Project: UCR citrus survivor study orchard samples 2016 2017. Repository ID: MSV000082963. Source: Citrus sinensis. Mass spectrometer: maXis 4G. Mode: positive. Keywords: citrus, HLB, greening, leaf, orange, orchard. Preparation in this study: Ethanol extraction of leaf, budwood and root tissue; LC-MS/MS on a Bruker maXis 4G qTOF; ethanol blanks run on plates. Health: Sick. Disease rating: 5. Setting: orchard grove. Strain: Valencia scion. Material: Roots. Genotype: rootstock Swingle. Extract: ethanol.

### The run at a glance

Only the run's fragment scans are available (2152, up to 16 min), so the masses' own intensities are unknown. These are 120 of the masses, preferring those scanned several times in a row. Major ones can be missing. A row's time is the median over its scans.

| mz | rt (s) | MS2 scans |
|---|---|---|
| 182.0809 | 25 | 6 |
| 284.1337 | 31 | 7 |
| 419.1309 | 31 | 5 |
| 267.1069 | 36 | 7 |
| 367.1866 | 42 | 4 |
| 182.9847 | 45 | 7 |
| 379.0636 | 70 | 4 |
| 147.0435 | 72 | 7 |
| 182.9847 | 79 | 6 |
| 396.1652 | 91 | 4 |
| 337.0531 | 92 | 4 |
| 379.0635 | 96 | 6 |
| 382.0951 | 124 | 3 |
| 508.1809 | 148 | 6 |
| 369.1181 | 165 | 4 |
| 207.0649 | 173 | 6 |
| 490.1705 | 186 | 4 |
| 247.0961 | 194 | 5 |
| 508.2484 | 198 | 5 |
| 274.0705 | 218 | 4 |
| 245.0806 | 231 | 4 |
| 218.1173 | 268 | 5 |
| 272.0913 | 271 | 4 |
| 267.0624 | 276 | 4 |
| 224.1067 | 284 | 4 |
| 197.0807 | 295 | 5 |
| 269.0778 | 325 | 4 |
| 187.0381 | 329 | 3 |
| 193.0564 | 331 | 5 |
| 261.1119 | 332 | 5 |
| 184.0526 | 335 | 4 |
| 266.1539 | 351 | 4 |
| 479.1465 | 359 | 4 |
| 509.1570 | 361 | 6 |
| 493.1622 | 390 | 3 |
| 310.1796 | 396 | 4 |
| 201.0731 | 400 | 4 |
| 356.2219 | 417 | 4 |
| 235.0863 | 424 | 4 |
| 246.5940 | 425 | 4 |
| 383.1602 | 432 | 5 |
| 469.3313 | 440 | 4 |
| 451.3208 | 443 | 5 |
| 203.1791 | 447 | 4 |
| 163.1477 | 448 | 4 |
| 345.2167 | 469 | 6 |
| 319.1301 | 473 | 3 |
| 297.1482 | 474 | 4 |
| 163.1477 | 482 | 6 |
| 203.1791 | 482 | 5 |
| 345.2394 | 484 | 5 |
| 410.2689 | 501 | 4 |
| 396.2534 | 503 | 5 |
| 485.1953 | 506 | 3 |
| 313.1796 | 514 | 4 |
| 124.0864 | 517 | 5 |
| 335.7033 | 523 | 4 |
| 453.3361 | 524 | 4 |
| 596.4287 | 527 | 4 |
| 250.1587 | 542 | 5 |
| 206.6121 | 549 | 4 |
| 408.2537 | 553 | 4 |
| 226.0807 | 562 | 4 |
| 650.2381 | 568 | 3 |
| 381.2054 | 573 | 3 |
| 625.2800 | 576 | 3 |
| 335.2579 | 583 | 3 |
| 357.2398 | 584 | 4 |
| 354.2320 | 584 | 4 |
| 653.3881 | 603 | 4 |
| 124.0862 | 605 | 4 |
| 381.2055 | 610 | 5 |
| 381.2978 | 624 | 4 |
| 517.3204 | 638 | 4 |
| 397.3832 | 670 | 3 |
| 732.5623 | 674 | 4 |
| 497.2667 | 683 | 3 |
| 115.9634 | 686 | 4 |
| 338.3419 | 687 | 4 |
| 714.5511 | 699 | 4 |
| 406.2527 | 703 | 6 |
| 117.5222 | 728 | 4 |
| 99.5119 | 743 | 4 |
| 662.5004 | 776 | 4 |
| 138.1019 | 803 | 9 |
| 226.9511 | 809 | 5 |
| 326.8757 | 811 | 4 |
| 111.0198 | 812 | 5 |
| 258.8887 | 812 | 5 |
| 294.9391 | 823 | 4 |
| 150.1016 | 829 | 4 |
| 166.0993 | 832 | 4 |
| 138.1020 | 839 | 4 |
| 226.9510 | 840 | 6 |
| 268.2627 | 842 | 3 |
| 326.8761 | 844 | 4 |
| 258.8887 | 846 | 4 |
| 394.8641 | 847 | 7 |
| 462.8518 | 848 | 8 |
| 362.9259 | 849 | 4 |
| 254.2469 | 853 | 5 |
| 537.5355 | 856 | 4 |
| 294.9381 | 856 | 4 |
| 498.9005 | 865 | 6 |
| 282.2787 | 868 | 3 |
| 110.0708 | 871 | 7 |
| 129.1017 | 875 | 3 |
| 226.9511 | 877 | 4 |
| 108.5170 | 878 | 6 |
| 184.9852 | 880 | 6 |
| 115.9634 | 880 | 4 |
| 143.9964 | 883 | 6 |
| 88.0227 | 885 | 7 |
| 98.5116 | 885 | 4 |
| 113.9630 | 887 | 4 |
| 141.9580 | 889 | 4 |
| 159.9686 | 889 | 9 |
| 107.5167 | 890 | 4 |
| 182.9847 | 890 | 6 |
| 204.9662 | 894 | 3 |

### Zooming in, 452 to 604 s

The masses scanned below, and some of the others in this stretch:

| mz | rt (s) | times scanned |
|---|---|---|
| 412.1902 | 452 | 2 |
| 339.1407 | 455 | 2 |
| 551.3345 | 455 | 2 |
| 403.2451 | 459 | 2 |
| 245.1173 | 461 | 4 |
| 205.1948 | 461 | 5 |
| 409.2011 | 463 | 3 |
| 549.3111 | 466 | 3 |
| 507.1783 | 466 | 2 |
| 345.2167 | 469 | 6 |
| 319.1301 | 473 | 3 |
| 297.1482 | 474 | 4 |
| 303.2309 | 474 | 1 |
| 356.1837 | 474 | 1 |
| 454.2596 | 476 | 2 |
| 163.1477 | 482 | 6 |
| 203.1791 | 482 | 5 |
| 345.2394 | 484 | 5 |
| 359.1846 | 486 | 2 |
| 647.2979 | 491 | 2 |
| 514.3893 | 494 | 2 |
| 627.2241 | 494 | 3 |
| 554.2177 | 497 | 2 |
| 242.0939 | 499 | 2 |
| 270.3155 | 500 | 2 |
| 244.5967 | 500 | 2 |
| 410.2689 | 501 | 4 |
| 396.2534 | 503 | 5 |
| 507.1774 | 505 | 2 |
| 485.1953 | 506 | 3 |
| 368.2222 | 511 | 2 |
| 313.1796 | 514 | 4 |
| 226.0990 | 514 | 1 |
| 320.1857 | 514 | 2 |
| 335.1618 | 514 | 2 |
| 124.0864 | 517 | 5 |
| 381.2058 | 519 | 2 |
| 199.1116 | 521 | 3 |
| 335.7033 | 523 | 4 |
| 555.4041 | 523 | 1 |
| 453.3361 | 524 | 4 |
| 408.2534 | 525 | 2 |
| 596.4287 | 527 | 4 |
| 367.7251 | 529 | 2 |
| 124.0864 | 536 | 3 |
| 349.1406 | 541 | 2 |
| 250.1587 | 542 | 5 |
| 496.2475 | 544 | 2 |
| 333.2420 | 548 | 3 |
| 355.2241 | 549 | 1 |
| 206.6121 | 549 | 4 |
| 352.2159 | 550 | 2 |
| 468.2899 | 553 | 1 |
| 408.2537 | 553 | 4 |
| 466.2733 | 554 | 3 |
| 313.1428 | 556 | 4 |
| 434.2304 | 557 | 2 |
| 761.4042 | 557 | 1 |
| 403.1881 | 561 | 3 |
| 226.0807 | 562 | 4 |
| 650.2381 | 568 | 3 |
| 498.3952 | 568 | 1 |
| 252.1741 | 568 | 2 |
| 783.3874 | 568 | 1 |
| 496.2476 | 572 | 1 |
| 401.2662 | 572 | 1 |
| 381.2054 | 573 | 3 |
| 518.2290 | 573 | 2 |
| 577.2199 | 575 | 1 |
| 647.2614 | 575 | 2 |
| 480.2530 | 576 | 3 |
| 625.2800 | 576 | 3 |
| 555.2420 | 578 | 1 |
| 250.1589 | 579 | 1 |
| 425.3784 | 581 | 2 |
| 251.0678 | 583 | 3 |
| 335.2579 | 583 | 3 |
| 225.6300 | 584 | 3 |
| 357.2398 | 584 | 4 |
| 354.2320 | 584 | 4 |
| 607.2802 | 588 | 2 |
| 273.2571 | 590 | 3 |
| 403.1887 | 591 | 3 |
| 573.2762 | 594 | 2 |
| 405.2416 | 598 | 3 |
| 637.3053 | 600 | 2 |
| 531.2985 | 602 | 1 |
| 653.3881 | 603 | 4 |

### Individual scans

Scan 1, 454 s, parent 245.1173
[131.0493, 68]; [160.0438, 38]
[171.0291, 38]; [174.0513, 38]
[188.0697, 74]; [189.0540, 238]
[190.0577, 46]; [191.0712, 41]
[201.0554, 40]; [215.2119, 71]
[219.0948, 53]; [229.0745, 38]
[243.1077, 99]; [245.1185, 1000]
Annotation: Tentatively Osthole, COc1ccc2ccc(=O)oc2c1CC=C(C)C or a related isomer (C15H16O3, [M+H]+).

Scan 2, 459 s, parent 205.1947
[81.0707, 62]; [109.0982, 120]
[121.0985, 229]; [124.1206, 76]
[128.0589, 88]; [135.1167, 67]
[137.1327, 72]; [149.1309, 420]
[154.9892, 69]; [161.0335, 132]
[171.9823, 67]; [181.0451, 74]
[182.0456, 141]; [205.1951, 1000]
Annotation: Ion formula C15H25+; adduct and structure open.

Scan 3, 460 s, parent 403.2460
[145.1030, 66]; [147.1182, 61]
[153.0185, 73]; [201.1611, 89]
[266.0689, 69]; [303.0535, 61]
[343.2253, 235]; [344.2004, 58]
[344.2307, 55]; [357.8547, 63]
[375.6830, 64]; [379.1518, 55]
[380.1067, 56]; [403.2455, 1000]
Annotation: Ion formula C22H36NaO5+; adduct and structure open. A better scan would help confirm this.

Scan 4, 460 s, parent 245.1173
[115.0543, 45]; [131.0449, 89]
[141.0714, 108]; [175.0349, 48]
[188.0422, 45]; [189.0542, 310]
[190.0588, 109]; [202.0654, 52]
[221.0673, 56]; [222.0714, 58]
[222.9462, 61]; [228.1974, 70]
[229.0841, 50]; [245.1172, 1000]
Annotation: Tentatively Osthole, COc1ccc2ccc(=O)oc2c1CC=C(C)C or a related isomer (C15H16O3, [M+H]+).

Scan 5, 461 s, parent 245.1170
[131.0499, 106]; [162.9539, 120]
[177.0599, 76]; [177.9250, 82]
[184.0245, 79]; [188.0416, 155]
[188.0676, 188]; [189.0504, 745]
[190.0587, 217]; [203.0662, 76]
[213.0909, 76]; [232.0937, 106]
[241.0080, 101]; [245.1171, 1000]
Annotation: C15H17O3+; most likely C15H16O3 as [M+H]+. No structure assigned. Some main peaks are unassigned, so the spectrum may be mixed.

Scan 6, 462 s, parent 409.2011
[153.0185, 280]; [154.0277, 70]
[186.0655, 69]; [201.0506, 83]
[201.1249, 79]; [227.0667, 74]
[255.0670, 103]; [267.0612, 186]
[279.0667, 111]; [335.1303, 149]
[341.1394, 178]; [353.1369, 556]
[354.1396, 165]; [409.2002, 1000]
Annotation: C25H29O5+; most likely C25H28O5 as [M+H]+. No structure assigned. A better scan would help confirm this.
Peaks: 409.2002: C25H29O5+ precursor; 353.1369: C21H21O5+ (C4H8 lost); 341.1394: C20H21O5+ (C5H8 lost); 279.0667: C17H11O4+; 153.0185: C7H5O4+
Chance of each structure for C25H28O5 [M+H]+: Abyssinone V, CC(C)=CCc1cc(C2CC(=O)c3c(O)cc(O)cc3O2)cc(CC=C(C)C)c1O (0.31); CC(C)=CCc1cc(C2CC(=O)c3c(O)cc(O)cc3O2)cc2c1OC(C)(C)CC2 (0.03); not listed (0.66)

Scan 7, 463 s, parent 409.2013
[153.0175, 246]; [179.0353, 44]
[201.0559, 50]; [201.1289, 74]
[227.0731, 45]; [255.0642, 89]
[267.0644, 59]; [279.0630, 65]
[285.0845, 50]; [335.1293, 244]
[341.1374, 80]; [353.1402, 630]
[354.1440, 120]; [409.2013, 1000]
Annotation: C25H29O5+; most likely C25H28O5 as [M+H]+. No structure assigned. A better scan would help confirm this.
Peaks: 409.2013: C25H29O5+ precursor; 353.1402: C21H21O5+ (C4H8 lost); 341.1374: C20H21O5+ (C5H8 lost); 335.1293: C21H19O4+ (C4H10O lost); 279.0630: C17H11O4+; 267.0644: C16H11O4+; 255.0642: C15H11O4+; 153.0175: C7H5O4+
Chance of each structure for C25H28O5 [M+H]+: Abyssinone V, CC(C)=CCc1cc(C2CC(=O)c3c(O)cc(O)cc3O2)cc(CC=C(C)C)c1O (0.31); CC(C)=CCc1cc(C2CC(=O)c3c(O)cc(O)cc3O2)cc2c1OC(C)(C)CC2 (0.03); not listed (0.66)

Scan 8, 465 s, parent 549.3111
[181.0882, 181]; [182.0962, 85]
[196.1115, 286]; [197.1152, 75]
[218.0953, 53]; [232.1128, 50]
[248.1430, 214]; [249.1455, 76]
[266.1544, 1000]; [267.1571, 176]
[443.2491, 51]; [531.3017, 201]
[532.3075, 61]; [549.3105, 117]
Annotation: Best ion formula, uncertain: C36H41N2O3+.
Peaks: 549.3105: C36H41N2O3+ precursor; 531.3017: C36H39N2O2+ (H2O lost); 443.2491: C32H31N2+; 266.1544: C18H20NO+; 248.1430: C18H18N+; 232.1128: C17H14N+; 218.0953: C16H12N+; 196.1115: C14H14N+; 182.0962: C13H12N+

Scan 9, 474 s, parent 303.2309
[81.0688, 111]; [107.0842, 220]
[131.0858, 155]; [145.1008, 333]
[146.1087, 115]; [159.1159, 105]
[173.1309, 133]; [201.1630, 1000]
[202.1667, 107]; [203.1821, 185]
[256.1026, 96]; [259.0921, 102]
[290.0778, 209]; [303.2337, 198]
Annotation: Ion formula C20H31O2+; adduct and structure open.
Peaks: 303.2337: C20H31O2+ precursor; 201.1630: C15H21+; 173.1309: C13H17+; 159.1159: C12H15+; 145.1008: C11H13+; 131.0858: C10H11+; 107.0842: C8H11+; 81.0688: C6H9+

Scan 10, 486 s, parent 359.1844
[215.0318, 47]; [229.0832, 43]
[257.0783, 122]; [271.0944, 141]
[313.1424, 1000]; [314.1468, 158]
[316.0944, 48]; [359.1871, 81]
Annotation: C21H27O5+; most likely C21H26O5 as [M+H]+. No structure assigned. Class: Coumarins and derivatives.
Peaks: 359.1871: C21H27O5+ precursor; 313.1424: C19H21O4+ (C2H6O lost); 271.0944: C16H15O4+ (C5H12O lost); 257.0783: C15H13O4+; 229.0832: C14H13O3+; 215.0318: C12H7O4+

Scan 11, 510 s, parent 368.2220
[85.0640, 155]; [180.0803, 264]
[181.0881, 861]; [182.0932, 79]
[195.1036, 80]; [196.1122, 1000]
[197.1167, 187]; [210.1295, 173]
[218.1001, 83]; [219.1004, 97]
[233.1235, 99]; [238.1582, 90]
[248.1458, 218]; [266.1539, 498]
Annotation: Ion formula C23H30NO3+; adduct and structure open.
Peaks: 266.1539: C18H20NO+; 238.1582: C17H20N+; 219.1004: C13H15O3+; 196.1122: C14H14N+; 180.0803: C13H10N+; 85.0640: C5H9O+

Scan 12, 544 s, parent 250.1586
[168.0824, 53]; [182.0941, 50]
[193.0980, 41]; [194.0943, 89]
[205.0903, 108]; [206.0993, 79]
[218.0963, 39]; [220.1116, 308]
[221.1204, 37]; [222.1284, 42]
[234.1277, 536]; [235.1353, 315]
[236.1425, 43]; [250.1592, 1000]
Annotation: Ion formula C18H20N+; adduct and structure open.
Peaks: 250.1592: C18H20N+ precursor; 236.1425: C17H18N+ (CH2 lost); 234.1277: C17H16N+ (CH4 lost); 222.1284: C16H16N+ (C2H4 lost); 220.1116: C16H14N+ (C2H6 lost); 194.0943: C14H12N+ (C4H8 lost)

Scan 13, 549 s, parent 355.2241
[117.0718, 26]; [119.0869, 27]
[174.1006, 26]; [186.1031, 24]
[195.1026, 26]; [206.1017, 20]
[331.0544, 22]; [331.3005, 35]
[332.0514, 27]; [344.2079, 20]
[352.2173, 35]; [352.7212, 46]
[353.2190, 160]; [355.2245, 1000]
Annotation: Ion formula C21H32NaO3+; adduct and structure open. Another ion of the same compound would help confirm this.

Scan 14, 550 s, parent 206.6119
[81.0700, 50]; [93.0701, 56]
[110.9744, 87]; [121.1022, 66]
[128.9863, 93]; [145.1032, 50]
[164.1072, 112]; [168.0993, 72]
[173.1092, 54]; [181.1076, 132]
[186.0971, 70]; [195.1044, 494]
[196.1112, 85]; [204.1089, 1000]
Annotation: No confident match or formula.

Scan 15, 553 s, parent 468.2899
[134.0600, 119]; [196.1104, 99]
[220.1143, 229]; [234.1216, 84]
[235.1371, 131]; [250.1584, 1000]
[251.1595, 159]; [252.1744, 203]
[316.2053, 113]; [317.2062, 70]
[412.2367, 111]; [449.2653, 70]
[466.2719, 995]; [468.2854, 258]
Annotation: Candidate ion formulas, none certain: C24H42N3O4S+ 0.12.

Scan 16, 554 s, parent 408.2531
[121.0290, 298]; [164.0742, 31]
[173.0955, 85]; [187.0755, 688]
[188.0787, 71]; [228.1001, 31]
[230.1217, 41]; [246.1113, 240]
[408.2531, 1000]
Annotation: Best ion formula, uncertain: C26H34NO3+. A better scan would help confirm this.
Peaks: 408.2531: C26H34NO3+ precursor; 246.1113: C14H16NO3+; 228.1001: C14H14NO2+; 187.0755: C12H11O2+; 173.0955: C12H13O+; 121.0290: C7H5O2+

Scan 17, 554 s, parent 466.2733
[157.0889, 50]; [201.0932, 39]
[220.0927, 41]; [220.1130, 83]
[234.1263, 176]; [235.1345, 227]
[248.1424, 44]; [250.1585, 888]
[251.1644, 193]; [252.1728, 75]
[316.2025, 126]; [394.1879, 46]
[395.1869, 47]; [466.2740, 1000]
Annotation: Candidate ion formulas, none certain: C24H40N3O4S+ 0.10.

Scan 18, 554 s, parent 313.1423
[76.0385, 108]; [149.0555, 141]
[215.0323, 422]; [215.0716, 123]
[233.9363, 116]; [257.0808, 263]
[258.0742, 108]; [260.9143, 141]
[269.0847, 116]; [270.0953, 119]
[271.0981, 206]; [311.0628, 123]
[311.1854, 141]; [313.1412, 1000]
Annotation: Best ion formula, uncertain: C19H21O4+.

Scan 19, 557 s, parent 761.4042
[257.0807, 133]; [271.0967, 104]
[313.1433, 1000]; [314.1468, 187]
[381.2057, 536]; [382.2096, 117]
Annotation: Ion formula C48H57O8+; adduct and structure open. Class: Coumarins and derivatives.
Peaks: 381.2057: C24H29O4+; 313.1433: C19H21O4+; 271.0967: C16H15O4+; 257.0807: C15H13O4+

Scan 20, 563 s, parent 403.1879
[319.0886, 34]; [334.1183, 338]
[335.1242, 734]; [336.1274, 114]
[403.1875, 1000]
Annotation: C24H28NaO4+; most likely C24H28O4 as [M+Na]+. No structure assigned. Another ion of the same compound would help confirm this.
Peaks: 403.1875: C24H28NaO4+ precursor; 335.1242: C19H20NaO4+ (C5H8 lost)

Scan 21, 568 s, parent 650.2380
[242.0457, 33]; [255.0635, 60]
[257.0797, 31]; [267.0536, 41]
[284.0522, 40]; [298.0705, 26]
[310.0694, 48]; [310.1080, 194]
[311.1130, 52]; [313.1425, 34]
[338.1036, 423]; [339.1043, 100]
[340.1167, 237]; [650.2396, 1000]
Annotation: C38H36NO9+; most likely C38H35NO9 as [M+H]+. No structure assigned.
Peaks: 650.2396: C38H36NO9+ precursor; 340.1167: C19H18NO5+; 338.1036: C19H16NO5+; 313.1425: C19H21O4+; 310.1080: C18H16NO4+; 310.0694: C17H12NO5+; 298.0705: C16H12NO5+; 257.0797: C15H13O4+; 255.0635: C15H11O4+; 242.0457: C13H8NO4+

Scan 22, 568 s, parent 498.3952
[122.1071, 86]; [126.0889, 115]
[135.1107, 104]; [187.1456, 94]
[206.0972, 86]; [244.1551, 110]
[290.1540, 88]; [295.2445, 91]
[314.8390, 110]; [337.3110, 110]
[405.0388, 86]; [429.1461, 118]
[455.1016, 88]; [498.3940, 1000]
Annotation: Best ion formula, uncertain: C32H52NO3+. A better scan would help confirm this.

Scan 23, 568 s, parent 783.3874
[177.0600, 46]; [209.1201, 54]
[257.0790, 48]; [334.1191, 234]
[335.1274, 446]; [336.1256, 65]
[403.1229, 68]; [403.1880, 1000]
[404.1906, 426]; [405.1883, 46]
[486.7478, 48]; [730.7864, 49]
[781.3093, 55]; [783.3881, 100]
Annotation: Best ion formula, uncertain: C48H56NaO8+. Class: Coumarins and derivatives.
Peaks: 783.3881: C48H56NaO8+ precursor; 335.1274: C21H19O4+

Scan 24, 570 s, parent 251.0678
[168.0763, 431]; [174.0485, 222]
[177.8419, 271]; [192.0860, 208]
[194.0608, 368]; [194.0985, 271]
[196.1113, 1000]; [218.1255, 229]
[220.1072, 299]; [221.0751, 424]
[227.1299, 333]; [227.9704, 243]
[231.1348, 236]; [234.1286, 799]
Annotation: Ion formula C14H12NaO3+; adduct and structure open. Another ion of the same compound would help confirm this. Some main peaks are unassigned, so the spectrum may be mixed.

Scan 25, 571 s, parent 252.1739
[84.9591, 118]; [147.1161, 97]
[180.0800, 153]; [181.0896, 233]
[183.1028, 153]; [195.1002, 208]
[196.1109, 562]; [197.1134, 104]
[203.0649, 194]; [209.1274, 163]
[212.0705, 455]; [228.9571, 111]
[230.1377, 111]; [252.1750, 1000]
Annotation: C18H22N+; most likely C18H21N as [M+H]+. No structure assigned.

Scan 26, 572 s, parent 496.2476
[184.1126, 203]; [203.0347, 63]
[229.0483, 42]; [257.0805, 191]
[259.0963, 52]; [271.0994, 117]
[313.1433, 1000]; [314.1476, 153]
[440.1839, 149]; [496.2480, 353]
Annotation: Best ion formula, uncertain: C32H34NO4+.
Peaks: 496.2480: C32H34NO4+ precursor; 440.1839: C28H26NO4+ (C4H8 lost); 313.1433: C19H21O4+; 259.0963: C15H15O4+; 257.0805: C15H13O4+; 229.0483: C13H9O4+; 203.0347: C11H7O4+; 184.1126: C13H14N+

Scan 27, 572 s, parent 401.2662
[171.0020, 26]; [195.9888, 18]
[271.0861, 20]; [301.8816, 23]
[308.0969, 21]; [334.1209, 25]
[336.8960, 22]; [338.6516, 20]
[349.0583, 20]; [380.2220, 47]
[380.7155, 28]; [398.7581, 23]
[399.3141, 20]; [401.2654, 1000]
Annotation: Best ion formula, uncertain: C23H38NaO4+. Another ion of the same compound would help confirm this.

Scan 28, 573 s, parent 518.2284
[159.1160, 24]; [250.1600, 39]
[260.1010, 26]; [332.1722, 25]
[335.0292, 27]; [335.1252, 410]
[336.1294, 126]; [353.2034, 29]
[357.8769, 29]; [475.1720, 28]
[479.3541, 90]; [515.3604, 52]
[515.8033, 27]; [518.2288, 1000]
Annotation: Best ion formula, uncertain: C32H33NNaO4+. Another ion of the same compound would help confirm this.
Peaks: 518.2288: C32H33NNaO4+ precursor; 250.1600: C18H20N+; 159.1160: C12H15+

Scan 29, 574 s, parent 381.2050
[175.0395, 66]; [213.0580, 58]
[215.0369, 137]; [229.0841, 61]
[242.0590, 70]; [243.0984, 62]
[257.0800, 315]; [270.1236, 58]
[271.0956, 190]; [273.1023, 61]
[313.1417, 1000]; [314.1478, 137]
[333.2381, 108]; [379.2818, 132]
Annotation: Best ion formula, uncertain: C24H29O4+. A better scan would help confirm this.
Peaks: 313.1417: C19H21O4+ (C5H8 lost); 271.0956: C16H15O4+; 257.0800: C15H13O4+; 229.0841: C14H13O3+; 175.0395: C10H7O3+

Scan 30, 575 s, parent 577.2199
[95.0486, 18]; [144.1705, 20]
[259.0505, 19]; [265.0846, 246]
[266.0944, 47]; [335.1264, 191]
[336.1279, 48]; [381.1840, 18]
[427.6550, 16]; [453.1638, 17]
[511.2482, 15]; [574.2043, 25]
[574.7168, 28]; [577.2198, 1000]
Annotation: C34H34NaO7+; most likely C34H34O7 as [M+Na]+. No structure assigned. Class: Coumarins and derivatives. A better scan would help confirm this.
Peaks: 577.2198: C34H34NaO7+ precursor; 453.1638: C27H26NaO5+; 95.0486: C6H7O+
Chance of each structure for C34H34O7 [M+Na]+: C=CC(C)(C)c1c2c3c(c4ccc(=O)oc14)OC(C)(C=Cc1c(OC)ccc4ccc(=O)oc14)CC3CC(C)(C)O2 (0.11); C=CC(C)(C)c1c2c3c(c4ccc(=O)oc14)OC(C)(C=Cc1cc4ccc(=O)oc4cc1OC)CC3CC(C)(C)O2 (in silico) (0.06); not listed (0.83)

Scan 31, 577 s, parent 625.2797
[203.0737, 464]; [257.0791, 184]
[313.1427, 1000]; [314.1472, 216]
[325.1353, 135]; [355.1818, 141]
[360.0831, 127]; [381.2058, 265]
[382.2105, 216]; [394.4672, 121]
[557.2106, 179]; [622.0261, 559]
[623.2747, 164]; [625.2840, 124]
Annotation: Ion formula C38H41O8+; adduct and structure open. A better scan would help confirm this. Some main peaks are unassigned, so the spectrum may be mixed.

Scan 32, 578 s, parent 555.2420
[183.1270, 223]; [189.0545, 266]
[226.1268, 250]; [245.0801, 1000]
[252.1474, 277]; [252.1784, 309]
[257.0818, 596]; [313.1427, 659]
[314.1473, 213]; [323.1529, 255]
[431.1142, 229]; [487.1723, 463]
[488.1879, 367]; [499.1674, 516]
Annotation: Appears at about the same time as scan 30, and together they fit one molecule, C34H34O7, as [M+Na]+ there and [M+H]+ here. That would make the ion C34H35O7+.

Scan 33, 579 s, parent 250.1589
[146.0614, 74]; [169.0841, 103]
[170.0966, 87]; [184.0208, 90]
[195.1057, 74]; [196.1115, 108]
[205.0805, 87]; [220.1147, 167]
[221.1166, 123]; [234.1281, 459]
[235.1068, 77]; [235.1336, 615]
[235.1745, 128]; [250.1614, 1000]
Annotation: Candidate ion formulas, none certain: C18H20N+ 0.84. Top candidate: [M+H]+ of C18H19N. Under C18H20N+: fragments: 234.1281 C17H16N+, 196.1115 C14H14N+, 170.0966 C12H12N+.

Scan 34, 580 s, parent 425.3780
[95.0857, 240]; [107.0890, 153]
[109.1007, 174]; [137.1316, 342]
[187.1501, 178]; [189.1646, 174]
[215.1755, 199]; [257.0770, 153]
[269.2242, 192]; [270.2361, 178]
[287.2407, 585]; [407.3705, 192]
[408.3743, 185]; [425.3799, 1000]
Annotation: Best ion formula, uncertain: C30H49O+.

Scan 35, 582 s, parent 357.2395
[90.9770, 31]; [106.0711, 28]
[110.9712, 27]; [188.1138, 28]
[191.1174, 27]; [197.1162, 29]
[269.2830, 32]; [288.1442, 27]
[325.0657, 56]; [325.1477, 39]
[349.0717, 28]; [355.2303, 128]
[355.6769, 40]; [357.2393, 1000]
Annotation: Ion formula C21H34NaO3+; adduct and structure open. Another ion of the same compound would help confirm this.

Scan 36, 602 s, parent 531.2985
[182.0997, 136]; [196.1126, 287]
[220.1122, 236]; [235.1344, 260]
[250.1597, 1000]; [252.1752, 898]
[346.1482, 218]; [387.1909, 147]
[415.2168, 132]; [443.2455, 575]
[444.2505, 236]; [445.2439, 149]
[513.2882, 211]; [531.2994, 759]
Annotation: Neutral losses: H2O to 513.2882. Candidate ion formulas, none certain: C28H43N4O4S+ 0.10.

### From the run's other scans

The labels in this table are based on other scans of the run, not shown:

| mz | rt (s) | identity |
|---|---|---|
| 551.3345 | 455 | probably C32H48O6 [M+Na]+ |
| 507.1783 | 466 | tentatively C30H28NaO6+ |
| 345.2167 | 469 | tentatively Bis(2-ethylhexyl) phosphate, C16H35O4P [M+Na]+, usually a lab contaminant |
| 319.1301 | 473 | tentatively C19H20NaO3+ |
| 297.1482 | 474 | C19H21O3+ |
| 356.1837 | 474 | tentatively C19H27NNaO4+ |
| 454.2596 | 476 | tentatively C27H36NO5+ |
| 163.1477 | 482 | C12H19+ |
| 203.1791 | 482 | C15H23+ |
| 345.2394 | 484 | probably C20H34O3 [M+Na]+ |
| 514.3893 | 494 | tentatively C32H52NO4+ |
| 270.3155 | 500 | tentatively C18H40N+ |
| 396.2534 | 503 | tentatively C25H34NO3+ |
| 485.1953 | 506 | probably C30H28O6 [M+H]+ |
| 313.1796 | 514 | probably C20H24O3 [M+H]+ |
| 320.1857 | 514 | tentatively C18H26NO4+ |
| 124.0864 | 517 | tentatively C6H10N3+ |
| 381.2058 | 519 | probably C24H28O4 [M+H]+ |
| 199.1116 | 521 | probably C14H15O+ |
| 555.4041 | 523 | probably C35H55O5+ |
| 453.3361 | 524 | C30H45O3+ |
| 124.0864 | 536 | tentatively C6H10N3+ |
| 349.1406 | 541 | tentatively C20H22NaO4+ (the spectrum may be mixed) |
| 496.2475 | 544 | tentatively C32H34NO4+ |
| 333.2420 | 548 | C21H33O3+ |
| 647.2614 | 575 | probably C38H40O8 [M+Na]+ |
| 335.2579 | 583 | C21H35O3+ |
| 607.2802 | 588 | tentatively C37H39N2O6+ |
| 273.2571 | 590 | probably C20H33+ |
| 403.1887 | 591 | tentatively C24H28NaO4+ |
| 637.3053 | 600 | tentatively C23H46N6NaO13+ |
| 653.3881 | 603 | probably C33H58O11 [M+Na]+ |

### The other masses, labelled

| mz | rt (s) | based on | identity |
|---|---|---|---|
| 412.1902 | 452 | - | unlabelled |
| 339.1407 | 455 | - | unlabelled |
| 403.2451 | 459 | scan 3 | probably C22H36NaO5+ |
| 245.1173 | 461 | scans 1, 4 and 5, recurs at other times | tentatively Osthole or an isomer, C15H16O3 [M+H]+ (perhaps background, or a peak's tail) |
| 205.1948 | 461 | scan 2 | probably C15H25+ |
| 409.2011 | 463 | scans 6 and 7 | probably C25H28O5 [M+H]+ |
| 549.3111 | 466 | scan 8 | tentatively C36H41N2O3+ |
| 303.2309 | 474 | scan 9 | C20H31O2+ |
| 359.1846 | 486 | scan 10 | probably C21H26O5 [M+H]+ |
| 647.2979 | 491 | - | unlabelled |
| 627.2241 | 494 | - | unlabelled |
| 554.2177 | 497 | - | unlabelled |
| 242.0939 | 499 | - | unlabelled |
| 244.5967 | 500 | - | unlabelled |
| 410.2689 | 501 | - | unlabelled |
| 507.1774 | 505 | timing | probably [M+Na]+ of the molecule that gives 485.1953 (C30H28O6) |
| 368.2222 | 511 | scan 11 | C23H30NO3+ |
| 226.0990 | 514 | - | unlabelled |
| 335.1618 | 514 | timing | probably [M+Na]+ of the molecule that gives 313.1796 (C20H24O3) |
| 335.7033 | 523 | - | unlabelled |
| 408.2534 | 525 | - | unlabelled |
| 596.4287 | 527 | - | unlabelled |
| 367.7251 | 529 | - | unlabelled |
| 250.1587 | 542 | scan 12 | C18H20N+ |
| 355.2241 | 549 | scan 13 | probably C21H32NaO3+ |
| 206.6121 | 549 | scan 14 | unlabelled |
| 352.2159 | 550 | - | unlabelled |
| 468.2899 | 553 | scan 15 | unlabelled |
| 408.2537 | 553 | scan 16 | tentatively C26H34NO3+ |
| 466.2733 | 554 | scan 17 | unlabelled |
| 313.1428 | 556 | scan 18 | tentatively C19H21O4+ |
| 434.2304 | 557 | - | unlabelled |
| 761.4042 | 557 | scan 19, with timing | probably [2M+H]+ of the molecule that gives 403.1881 (C24H28O4) |
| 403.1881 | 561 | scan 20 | probably C24H28O4 [M+Na]+ |
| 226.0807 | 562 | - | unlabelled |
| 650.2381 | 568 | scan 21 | probably C38H35NO9 [M+H]+ |
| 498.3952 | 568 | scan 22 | tentatively C32H52NO3+ |
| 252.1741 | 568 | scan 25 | probably C18H21N [M+H]+ |
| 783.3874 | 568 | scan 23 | tentatively C48H56NaO8+ |
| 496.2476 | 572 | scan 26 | tentatively C32H34NO4+ |
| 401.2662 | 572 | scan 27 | tentatively C23H38NaO4+ |
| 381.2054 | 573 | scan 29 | tentatively C24H29O4+ |
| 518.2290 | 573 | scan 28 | tentatively C32H33NNaO4+ |
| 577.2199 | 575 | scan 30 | probably C34H34O7 [M+Na]+ |
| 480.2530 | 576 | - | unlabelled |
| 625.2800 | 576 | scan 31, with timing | probably [M+H]+ of the molecule that gives 647.2614 (C38H40O8) |
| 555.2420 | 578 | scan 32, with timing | probably [M+H]+ of the molecule that gives 577.2199 (C34H34O7) |
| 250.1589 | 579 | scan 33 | unlabelled |
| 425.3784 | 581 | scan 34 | tentatively C30H49O+ |
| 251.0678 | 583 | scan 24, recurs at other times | probably C14H12NaO3+ (the spectrum may be mixed) (perhaps background, or a peak's tail) |
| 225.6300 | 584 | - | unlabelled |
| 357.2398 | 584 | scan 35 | probably C21H34NaO3+ |
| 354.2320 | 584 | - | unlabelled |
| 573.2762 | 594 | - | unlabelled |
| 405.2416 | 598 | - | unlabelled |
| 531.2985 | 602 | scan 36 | unlabelled |

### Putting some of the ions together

- At 506 s, 2 masses probably come from one molecule, C30H28O6: 485.1953 [M+H]+ and 507.1774 [M+Na]+.
- At 514 s, 2 masses probably come from one molecule, C20H24O3: 313.1796 [M+H]+ and 335.1618 [M+Na]+.
- At 561 s, 2 masses probably come from one molecule, C24H28O4: 403.1881 [M+Na]+ and 761.4042 [2M+H]+.
- At 575 s, 2 masses probably come from one molecule, C34H34O7: 577.2199 [M+Na]+ and 555.2420 [M+H]+.
- At 575 s, 2 masses probably come from one molecule, C38H40O8: 647.2614 [M+Na]+ and 625.2800 [M+H]+.